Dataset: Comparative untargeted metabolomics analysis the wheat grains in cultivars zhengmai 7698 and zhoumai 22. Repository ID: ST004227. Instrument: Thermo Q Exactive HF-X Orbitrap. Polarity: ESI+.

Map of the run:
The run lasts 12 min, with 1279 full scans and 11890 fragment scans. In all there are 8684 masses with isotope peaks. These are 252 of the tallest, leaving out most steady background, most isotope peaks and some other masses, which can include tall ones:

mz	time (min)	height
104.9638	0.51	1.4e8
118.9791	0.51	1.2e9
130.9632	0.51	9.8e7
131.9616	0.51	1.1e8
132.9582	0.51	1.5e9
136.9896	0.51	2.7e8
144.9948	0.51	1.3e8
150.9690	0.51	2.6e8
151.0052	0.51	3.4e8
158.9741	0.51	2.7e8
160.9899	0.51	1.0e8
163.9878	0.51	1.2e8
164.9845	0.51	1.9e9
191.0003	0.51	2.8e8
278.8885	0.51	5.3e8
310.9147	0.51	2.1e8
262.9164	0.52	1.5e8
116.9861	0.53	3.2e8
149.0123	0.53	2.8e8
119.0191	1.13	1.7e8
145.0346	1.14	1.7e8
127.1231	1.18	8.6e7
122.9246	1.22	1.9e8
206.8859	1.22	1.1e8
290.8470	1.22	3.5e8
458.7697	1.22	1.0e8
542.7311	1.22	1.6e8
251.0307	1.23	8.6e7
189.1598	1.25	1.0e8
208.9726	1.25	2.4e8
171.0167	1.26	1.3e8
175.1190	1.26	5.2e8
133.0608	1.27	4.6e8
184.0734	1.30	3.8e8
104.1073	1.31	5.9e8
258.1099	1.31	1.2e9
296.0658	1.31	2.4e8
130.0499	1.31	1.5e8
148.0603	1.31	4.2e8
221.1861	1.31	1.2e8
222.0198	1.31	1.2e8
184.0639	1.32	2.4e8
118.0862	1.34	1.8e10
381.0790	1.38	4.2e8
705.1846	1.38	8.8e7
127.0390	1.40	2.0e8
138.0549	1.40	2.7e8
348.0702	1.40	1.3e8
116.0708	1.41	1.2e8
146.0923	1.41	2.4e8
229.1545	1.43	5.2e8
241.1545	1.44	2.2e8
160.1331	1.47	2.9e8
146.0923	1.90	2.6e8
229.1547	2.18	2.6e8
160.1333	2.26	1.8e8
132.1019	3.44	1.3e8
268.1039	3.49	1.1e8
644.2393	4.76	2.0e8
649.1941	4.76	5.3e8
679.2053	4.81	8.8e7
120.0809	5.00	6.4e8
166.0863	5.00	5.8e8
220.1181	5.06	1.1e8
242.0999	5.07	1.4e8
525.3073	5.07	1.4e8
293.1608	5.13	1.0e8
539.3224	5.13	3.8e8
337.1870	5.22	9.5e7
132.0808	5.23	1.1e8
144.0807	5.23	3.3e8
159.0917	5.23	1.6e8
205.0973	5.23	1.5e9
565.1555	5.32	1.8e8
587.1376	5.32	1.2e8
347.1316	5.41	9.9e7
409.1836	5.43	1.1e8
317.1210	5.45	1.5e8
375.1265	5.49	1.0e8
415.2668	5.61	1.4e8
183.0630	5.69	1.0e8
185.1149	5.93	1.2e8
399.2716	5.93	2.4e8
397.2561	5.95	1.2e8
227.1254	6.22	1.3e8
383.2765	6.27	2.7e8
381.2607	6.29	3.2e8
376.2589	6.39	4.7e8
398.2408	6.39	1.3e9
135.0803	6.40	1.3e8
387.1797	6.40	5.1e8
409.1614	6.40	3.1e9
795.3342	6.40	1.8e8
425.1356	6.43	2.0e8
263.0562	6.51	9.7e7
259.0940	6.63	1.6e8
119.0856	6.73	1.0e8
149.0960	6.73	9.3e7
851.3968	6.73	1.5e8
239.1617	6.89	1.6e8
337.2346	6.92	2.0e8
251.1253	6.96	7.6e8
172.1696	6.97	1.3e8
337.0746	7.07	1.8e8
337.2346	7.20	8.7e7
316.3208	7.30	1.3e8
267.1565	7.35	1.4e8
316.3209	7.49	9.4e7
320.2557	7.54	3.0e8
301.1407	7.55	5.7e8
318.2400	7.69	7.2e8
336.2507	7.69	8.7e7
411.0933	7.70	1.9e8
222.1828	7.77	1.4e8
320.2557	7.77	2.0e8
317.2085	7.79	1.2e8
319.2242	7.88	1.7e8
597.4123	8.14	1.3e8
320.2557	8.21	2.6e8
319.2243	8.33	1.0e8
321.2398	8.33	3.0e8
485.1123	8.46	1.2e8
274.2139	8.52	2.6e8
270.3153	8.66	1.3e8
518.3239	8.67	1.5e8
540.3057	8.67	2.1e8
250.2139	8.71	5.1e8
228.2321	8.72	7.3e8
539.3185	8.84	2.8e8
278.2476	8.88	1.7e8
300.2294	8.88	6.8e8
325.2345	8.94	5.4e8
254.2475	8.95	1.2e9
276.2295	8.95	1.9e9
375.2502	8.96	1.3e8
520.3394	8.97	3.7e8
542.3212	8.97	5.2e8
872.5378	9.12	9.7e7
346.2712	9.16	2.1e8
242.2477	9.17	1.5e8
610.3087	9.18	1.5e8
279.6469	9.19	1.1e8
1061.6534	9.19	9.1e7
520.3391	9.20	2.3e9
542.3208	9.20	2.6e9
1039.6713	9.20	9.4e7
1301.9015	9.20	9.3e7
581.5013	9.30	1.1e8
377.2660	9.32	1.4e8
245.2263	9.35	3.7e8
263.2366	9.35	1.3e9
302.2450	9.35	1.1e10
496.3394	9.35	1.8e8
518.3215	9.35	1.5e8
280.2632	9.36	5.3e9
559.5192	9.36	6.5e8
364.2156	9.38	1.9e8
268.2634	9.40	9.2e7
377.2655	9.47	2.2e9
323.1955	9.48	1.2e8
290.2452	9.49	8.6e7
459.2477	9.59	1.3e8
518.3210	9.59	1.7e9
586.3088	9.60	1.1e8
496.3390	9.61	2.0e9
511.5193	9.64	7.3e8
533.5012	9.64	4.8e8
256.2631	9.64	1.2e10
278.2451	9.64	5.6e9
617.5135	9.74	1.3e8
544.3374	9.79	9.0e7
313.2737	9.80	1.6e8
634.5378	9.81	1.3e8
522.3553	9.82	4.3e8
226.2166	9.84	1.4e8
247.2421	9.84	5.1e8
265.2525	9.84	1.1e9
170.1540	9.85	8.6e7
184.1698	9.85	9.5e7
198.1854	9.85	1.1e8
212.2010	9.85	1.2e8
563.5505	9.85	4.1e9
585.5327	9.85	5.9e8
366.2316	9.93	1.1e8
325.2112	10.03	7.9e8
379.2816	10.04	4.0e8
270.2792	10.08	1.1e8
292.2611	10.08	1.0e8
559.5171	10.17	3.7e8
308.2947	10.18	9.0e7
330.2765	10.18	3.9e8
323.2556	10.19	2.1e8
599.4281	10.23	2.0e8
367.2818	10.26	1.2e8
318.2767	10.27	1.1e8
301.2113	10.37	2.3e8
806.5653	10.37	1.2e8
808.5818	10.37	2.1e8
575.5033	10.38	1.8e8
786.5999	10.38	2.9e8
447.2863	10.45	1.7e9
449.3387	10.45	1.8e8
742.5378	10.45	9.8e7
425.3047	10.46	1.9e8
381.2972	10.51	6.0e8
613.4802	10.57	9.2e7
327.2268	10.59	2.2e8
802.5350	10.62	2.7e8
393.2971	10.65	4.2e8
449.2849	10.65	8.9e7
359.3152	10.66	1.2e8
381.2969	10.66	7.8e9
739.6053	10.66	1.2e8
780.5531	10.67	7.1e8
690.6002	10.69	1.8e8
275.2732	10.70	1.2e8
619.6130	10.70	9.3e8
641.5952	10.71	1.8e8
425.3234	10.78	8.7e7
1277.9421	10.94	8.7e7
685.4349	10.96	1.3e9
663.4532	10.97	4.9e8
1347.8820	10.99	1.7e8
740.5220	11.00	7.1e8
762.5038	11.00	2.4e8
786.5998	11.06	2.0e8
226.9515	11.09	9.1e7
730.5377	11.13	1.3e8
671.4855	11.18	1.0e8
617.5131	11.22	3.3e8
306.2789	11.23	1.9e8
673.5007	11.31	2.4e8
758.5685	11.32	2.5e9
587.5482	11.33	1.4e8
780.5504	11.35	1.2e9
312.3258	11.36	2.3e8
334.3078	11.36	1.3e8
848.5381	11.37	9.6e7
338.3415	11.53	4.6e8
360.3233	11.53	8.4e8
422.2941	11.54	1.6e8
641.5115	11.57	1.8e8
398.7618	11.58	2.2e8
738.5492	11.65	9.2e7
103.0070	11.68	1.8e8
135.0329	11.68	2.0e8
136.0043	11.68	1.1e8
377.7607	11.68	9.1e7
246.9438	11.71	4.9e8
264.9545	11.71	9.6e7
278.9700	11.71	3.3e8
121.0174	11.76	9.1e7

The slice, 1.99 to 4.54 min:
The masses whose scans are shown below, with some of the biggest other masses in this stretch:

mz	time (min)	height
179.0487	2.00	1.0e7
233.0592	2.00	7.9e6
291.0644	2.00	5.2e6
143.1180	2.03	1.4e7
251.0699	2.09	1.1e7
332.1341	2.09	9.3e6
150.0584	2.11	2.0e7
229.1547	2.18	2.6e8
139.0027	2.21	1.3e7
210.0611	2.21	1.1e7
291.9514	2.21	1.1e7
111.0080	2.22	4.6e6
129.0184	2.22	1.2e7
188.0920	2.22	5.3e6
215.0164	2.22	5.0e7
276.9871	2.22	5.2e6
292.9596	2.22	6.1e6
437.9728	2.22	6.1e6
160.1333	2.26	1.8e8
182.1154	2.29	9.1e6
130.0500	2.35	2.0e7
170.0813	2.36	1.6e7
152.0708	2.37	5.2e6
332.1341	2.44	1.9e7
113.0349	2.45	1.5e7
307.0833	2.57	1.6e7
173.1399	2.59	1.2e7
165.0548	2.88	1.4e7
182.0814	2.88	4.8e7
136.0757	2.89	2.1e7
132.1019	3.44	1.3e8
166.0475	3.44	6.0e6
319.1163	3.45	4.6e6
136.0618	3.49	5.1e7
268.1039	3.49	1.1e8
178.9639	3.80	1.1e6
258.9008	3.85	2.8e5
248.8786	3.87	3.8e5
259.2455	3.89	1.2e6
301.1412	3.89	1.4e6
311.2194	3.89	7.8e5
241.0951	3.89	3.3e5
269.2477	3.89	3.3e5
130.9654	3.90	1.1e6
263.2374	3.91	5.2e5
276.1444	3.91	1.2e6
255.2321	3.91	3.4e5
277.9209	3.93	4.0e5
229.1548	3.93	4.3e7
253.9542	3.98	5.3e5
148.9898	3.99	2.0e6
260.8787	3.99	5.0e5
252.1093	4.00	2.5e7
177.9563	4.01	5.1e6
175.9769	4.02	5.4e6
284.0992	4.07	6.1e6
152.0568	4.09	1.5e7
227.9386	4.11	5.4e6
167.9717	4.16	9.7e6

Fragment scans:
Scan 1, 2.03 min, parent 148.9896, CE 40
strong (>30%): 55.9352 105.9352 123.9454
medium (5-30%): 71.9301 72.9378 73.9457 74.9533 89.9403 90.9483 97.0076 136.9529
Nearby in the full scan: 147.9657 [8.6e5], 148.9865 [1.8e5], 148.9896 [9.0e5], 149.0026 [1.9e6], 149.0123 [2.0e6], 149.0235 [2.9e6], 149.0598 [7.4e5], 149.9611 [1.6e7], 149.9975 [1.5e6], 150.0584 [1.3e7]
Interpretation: Likely inorganic or metal-containing ion. (p = 0.80) The spectrum may be mixed.

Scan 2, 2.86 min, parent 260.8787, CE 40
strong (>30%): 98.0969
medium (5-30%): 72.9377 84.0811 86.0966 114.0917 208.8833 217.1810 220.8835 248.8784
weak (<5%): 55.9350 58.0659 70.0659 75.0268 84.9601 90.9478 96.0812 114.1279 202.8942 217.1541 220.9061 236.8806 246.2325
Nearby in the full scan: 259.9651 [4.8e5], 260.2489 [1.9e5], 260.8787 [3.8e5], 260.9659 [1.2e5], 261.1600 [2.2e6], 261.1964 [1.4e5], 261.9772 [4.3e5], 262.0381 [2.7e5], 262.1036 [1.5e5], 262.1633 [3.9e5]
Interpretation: Unknown. The spectrum may be mixed.

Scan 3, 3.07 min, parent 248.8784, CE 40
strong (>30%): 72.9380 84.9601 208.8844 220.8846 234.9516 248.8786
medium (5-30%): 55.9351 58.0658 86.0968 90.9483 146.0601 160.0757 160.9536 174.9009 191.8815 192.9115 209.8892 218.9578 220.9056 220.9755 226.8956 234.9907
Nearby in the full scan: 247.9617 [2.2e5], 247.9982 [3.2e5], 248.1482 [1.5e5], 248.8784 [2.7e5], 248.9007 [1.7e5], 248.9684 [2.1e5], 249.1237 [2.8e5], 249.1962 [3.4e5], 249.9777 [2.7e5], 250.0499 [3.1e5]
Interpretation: Likely inorganic or metal-containing ion. (p = 0.80) The spectrum may be mixed.

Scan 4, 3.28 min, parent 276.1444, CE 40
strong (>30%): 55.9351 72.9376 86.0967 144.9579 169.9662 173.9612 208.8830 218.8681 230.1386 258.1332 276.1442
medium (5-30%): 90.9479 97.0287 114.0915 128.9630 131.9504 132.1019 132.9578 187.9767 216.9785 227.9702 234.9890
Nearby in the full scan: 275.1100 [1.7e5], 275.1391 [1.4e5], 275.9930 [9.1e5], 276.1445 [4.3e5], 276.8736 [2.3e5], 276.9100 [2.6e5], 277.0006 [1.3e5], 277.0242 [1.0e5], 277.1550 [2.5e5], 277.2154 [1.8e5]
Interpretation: The ion is C12H22NO6+. This scan alone may not settle the call. Some main peaks are unassigned, so the spectrum may be mixed. The spectrum may be mixed.

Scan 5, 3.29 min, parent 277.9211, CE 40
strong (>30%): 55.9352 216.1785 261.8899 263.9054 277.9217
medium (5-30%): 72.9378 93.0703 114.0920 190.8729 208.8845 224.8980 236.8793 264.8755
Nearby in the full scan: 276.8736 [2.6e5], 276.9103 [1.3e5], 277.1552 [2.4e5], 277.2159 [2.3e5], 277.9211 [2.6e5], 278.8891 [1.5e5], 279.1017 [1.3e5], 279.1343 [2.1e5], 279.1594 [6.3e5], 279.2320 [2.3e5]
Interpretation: Likely inorganic or metal-containing ion. (p = 0.80) The spectrum may be mixed.

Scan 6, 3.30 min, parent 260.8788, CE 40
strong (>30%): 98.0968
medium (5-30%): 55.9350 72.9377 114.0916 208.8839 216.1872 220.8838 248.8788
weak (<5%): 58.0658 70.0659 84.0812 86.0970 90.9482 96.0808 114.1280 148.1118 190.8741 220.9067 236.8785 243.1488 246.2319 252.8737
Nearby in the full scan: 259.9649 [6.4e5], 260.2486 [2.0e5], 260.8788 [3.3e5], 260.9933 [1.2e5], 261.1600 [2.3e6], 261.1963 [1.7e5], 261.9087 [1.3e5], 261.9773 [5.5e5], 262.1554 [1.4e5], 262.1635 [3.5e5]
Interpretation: No confident match or formula. The spectrum may be mixed.

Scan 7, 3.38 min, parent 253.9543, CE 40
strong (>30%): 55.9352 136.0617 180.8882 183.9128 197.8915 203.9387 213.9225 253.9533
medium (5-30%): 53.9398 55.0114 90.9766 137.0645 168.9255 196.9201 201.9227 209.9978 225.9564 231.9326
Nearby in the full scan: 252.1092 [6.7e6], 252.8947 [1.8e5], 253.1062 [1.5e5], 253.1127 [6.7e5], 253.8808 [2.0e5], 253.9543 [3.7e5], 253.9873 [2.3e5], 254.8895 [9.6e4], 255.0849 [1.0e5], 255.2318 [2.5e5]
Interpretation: Likely inorganic or metal-containing ion. (p = 0.80) The spectrum may be mixed.

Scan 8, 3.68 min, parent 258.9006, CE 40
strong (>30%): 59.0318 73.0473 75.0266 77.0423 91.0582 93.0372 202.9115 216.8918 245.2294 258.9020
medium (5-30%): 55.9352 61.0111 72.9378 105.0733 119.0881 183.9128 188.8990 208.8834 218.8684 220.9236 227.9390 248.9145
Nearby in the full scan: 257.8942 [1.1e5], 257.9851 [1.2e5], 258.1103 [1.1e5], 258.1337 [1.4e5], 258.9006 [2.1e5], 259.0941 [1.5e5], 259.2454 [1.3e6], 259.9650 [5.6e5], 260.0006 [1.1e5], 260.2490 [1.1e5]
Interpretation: Neutral losses: C2H2O to 216.8918. The spectrum may be mixed.

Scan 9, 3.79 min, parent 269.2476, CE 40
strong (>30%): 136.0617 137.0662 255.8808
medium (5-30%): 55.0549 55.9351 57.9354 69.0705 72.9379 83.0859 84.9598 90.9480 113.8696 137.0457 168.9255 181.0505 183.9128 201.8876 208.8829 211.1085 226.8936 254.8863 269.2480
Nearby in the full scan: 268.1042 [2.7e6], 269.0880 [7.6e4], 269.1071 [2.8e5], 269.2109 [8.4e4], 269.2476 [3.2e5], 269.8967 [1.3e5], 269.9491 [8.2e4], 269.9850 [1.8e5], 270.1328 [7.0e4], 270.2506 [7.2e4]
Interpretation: Low-mass fragments fit 83.0859 C6H11+, 69.0705 C5H9+, 55.0549 C4H7+. The spectrum may be mixed.

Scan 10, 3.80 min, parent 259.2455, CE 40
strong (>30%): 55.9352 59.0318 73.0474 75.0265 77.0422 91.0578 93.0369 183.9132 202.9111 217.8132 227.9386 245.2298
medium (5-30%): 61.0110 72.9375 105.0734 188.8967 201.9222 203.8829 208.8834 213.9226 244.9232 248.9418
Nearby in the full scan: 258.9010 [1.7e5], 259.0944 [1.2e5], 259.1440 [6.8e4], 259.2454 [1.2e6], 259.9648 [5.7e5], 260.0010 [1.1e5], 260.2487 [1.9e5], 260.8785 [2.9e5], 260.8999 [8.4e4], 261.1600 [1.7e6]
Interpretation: No annotation.

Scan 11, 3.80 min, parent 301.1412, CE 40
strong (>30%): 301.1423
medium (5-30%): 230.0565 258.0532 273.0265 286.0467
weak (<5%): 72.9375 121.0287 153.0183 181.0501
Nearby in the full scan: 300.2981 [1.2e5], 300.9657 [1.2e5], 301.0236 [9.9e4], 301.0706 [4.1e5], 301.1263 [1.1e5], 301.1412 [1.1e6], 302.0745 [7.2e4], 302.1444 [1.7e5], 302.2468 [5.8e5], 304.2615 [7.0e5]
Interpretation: The ion is C16H22NaO4+. This ion alone may not settle the call.

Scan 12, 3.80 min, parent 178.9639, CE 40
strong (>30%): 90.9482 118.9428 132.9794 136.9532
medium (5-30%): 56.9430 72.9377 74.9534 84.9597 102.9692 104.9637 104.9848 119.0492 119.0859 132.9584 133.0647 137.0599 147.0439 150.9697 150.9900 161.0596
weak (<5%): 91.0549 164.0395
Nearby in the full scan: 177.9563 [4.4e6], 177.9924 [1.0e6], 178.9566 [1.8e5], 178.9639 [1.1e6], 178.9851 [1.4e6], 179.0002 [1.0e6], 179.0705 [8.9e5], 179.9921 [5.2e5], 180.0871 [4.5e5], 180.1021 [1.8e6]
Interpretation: Likely inorganic or metal-containing ion. (p = 0.80) The spectrum may be mixed.

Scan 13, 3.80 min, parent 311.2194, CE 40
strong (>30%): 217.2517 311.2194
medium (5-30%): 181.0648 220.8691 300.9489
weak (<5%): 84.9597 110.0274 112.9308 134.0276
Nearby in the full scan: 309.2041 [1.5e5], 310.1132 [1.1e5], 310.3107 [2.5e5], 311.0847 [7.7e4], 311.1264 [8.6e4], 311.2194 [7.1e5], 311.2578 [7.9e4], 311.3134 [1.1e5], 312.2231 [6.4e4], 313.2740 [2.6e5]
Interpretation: Best ion formula, uncertain: C16H32NaO4+. This ion alone may not settle the call.

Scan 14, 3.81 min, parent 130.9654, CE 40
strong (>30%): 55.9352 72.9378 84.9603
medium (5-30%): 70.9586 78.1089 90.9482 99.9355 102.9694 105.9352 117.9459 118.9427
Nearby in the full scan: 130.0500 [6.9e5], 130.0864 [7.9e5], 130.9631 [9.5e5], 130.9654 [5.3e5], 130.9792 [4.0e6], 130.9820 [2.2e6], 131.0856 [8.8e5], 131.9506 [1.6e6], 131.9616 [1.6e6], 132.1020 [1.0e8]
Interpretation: Likely inorganic or metal-containing ion. (p = 0.80) The spectrum may be mixed.

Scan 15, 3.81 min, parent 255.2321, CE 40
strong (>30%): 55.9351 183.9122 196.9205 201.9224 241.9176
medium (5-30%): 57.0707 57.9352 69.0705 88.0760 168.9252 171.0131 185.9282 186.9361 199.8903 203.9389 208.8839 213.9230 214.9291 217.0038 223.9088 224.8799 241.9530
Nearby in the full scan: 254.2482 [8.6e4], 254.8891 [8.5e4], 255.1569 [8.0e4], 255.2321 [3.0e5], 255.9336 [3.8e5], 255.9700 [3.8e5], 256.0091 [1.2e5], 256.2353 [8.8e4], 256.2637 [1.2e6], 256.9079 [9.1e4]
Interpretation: Best ion formula, uncertain: C16H31O2+. This spectrum alone may not be enough to confirm it. Some main peaks are unassigned, so the spectrum may be mixed. The spectrum may be mixed.

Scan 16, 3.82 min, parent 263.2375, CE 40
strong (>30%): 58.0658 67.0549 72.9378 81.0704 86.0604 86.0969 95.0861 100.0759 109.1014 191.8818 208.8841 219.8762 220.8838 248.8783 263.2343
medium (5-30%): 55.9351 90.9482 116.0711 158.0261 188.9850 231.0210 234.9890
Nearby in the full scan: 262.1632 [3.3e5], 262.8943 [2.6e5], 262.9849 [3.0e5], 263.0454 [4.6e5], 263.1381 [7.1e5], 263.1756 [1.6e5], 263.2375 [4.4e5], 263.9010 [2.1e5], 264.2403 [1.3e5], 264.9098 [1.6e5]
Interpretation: Low-mass fragments fit 109.1014 C8H13+, 95.0861 C7H11+, 81.0704 C6H9+, 67.0549 C5H7+, 58.0658 C3H8N+. The spectrum may be mixed.

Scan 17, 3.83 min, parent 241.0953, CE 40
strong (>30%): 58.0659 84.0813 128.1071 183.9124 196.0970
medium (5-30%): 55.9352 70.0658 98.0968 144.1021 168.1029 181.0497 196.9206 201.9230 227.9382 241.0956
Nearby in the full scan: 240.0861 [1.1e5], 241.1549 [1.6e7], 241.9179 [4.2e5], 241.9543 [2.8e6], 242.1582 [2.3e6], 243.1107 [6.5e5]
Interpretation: Low-mass fragments fit 168.1029 C9H14NO2+, 98.0968 C6H12N+, 84.0813 C5H10N+, 70.0658 C4H8N+, 58.0659 C3H8N+. The spectrum may be mixed.

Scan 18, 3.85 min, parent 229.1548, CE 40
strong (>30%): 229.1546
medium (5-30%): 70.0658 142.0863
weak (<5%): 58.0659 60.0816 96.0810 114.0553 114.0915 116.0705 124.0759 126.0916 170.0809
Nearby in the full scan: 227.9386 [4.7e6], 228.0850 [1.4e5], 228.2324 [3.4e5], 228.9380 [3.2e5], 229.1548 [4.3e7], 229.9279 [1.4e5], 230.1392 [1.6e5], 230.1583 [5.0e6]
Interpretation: Likely Tmap, CC(C(=O)N1CCCC1C(=O)[O-])[N+](C)(C)C (C11H21N2O3, [M]+). (p = 0.71).
Peak formulas, by exact mass: 229.1546 C11H21N2O3+ precursor; 170.0809 C8H12NO3+ loss of C3H9N; 142.0863 C7H12NO2+ loss of C4H9NO; 124.0759 C7H10NO+; 114.0915 C6H12NO+; 114.0553 C5H8NO2+; 70.0658 C4H8N+ pyrrolinium (proline/pyrrolidine immonium); 60.0816 C3H10N+ protonated trimethylamine; 58.0659 C3H8N+
Ranked candidates for C11H20N2O3 [M]+: Tmap, CC(C(=O)N1CCCC1C(=O)[O-])[N+](C)(C)C (71%); other (29%)

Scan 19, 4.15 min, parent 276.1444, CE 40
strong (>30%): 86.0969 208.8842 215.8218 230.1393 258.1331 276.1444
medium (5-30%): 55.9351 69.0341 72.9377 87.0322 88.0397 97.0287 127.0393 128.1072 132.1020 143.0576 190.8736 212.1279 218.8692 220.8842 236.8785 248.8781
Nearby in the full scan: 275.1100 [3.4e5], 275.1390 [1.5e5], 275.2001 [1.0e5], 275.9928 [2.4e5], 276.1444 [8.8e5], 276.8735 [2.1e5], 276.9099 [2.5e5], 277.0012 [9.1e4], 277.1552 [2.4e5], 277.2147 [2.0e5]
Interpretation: The ion is C12H22NO6+. (p = 0.98).
Peak formulas, by exact mass: 276.1444 C12H22NO6+ precursor; 258.1331 C12H20NO5+ loss of H2O; 230.1393 C11H20NO4+ loss of CH2O2; 212.1279 C11H18NO3+ loss of CH2O2 + H2O; 132.1020 C6H14NO2+; 128.1072 C7H14NO+; 127.0393 C6H7O3+; 97.0287 C5H5O2+; 88.0397 C3H6NO2+; 86.0969 C5H12N+; 69.0341 C4H5O+

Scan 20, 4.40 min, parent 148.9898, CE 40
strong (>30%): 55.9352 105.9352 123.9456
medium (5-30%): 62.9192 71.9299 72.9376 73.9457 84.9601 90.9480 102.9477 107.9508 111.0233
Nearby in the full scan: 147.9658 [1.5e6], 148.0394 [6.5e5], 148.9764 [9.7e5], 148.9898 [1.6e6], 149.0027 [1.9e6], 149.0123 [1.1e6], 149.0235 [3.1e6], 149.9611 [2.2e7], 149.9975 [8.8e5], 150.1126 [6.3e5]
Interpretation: Likely inorganic or metal-containing ion. (p = 0.80) The spectrum may be mixed.

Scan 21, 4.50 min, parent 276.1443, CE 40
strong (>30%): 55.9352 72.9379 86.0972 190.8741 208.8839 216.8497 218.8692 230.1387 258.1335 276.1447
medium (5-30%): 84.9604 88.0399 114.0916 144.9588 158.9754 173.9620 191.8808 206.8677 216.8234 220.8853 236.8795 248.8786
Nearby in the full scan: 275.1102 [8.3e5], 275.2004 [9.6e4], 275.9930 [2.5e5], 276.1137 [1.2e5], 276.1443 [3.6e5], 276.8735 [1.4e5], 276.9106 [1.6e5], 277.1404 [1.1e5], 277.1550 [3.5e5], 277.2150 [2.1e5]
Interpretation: Best ion formula, uncertain: C12H22NO6+. Some main peaks are unassigned, so the spectrum may be mixed. The spectrum may be mixed.

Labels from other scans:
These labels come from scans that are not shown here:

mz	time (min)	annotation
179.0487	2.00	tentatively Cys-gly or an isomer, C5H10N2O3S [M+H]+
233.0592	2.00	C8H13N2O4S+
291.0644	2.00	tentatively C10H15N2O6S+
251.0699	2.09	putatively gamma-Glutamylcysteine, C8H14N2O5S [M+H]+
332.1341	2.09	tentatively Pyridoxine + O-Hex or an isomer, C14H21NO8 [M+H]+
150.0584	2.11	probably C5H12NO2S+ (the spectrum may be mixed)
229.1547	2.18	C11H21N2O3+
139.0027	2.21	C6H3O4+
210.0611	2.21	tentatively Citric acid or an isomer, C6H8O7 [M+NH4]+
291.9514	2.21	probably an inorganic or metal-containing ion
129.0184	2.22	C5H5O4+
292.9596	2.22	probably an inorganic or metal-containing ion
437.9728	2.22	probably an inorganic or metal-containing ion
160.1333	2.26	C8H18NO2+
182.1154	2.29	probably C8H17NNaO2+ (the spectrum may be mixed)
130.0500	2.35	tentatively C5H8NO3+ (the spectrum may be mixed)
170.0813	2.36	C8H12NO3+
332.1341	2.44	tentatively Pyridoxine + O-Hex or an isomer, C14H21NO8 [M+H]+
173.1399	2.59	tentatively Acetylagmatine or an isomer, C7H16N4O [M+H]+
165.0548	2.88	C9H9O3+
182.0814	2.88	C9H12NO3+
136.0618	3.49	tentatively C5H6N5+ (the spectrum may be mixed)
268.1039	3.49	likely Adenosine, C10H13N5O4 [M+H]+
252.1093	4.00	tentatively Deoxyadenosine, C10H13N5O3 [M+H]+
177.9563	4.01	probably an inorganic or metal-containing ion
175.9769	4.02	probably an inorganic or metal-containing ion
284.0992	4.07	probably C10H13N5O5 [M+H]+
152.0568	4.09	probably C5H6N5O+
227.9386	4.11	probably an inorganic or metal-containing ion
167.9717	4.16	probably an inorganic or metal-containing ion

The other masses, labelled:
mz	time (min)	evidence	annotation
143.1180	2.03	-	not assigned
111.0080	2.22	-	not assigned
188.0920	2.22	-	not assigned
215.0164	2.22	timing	probably [M+Na]+ of the molecule that gives 210.0611 (tentatively Citric acid or an isomer)
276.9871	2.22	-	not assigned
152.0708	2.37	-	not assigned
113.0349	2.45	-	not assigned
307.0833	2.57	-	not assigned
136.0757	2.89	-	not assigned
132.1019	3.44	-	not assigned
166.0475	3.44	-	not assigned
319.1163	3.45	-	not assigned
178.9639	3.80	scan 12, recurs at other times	probably an inorganic or metal-containing ion (perhaps background, or a peak's tail)
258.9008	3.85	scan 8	not assigned
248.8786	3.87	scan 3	probably an inorganic or metal-containing ion
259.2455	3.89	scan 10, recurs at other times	not assigned (perhaps background, or a peak's tail)
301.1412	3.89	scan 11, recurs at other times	probably C16H22NaO4+ (perhaps background, or a peak's tail)
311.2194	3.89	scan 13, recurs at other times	tentatively C16H32NaO4+ (perhaps background, or a peak's tail)
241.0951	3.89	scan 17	not assigned
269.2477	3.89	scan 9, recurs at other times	not assigned (perhaps background, or a peak's tail)
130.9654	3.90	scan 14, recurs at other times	probably an inorganic or metal-containing ion (perhaps background, or a peak's tail)
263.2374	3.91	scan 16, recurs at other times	not assigned (perhaps background, or a peak's tail)
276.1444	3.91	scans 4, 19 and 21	probably C12H22NO6+ (the spectrum may be mixed)
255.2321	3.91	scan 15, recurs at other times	tentatively C16H31O2+ (the spectrum may be mixed) (perhaps background, or a peak's tail)
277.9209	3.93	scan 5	probably an inorganic or metal-containing ion
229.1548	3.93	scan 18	likely Tmap, C11H21N2O3 [M]+
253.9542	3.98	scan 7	probably an inorganic or metal-containing ion
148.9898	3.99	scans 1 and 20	probably an inorganic or metal-containing ion
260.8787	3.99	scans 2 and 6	not assigned

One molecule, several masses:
- At 2.21 min, 2 masses probably come from one molecule, tentatively Citric acid or an isomer (C6H8O7): 210.0611 [M+NH4]+ and 215.0164 [M+Na]+.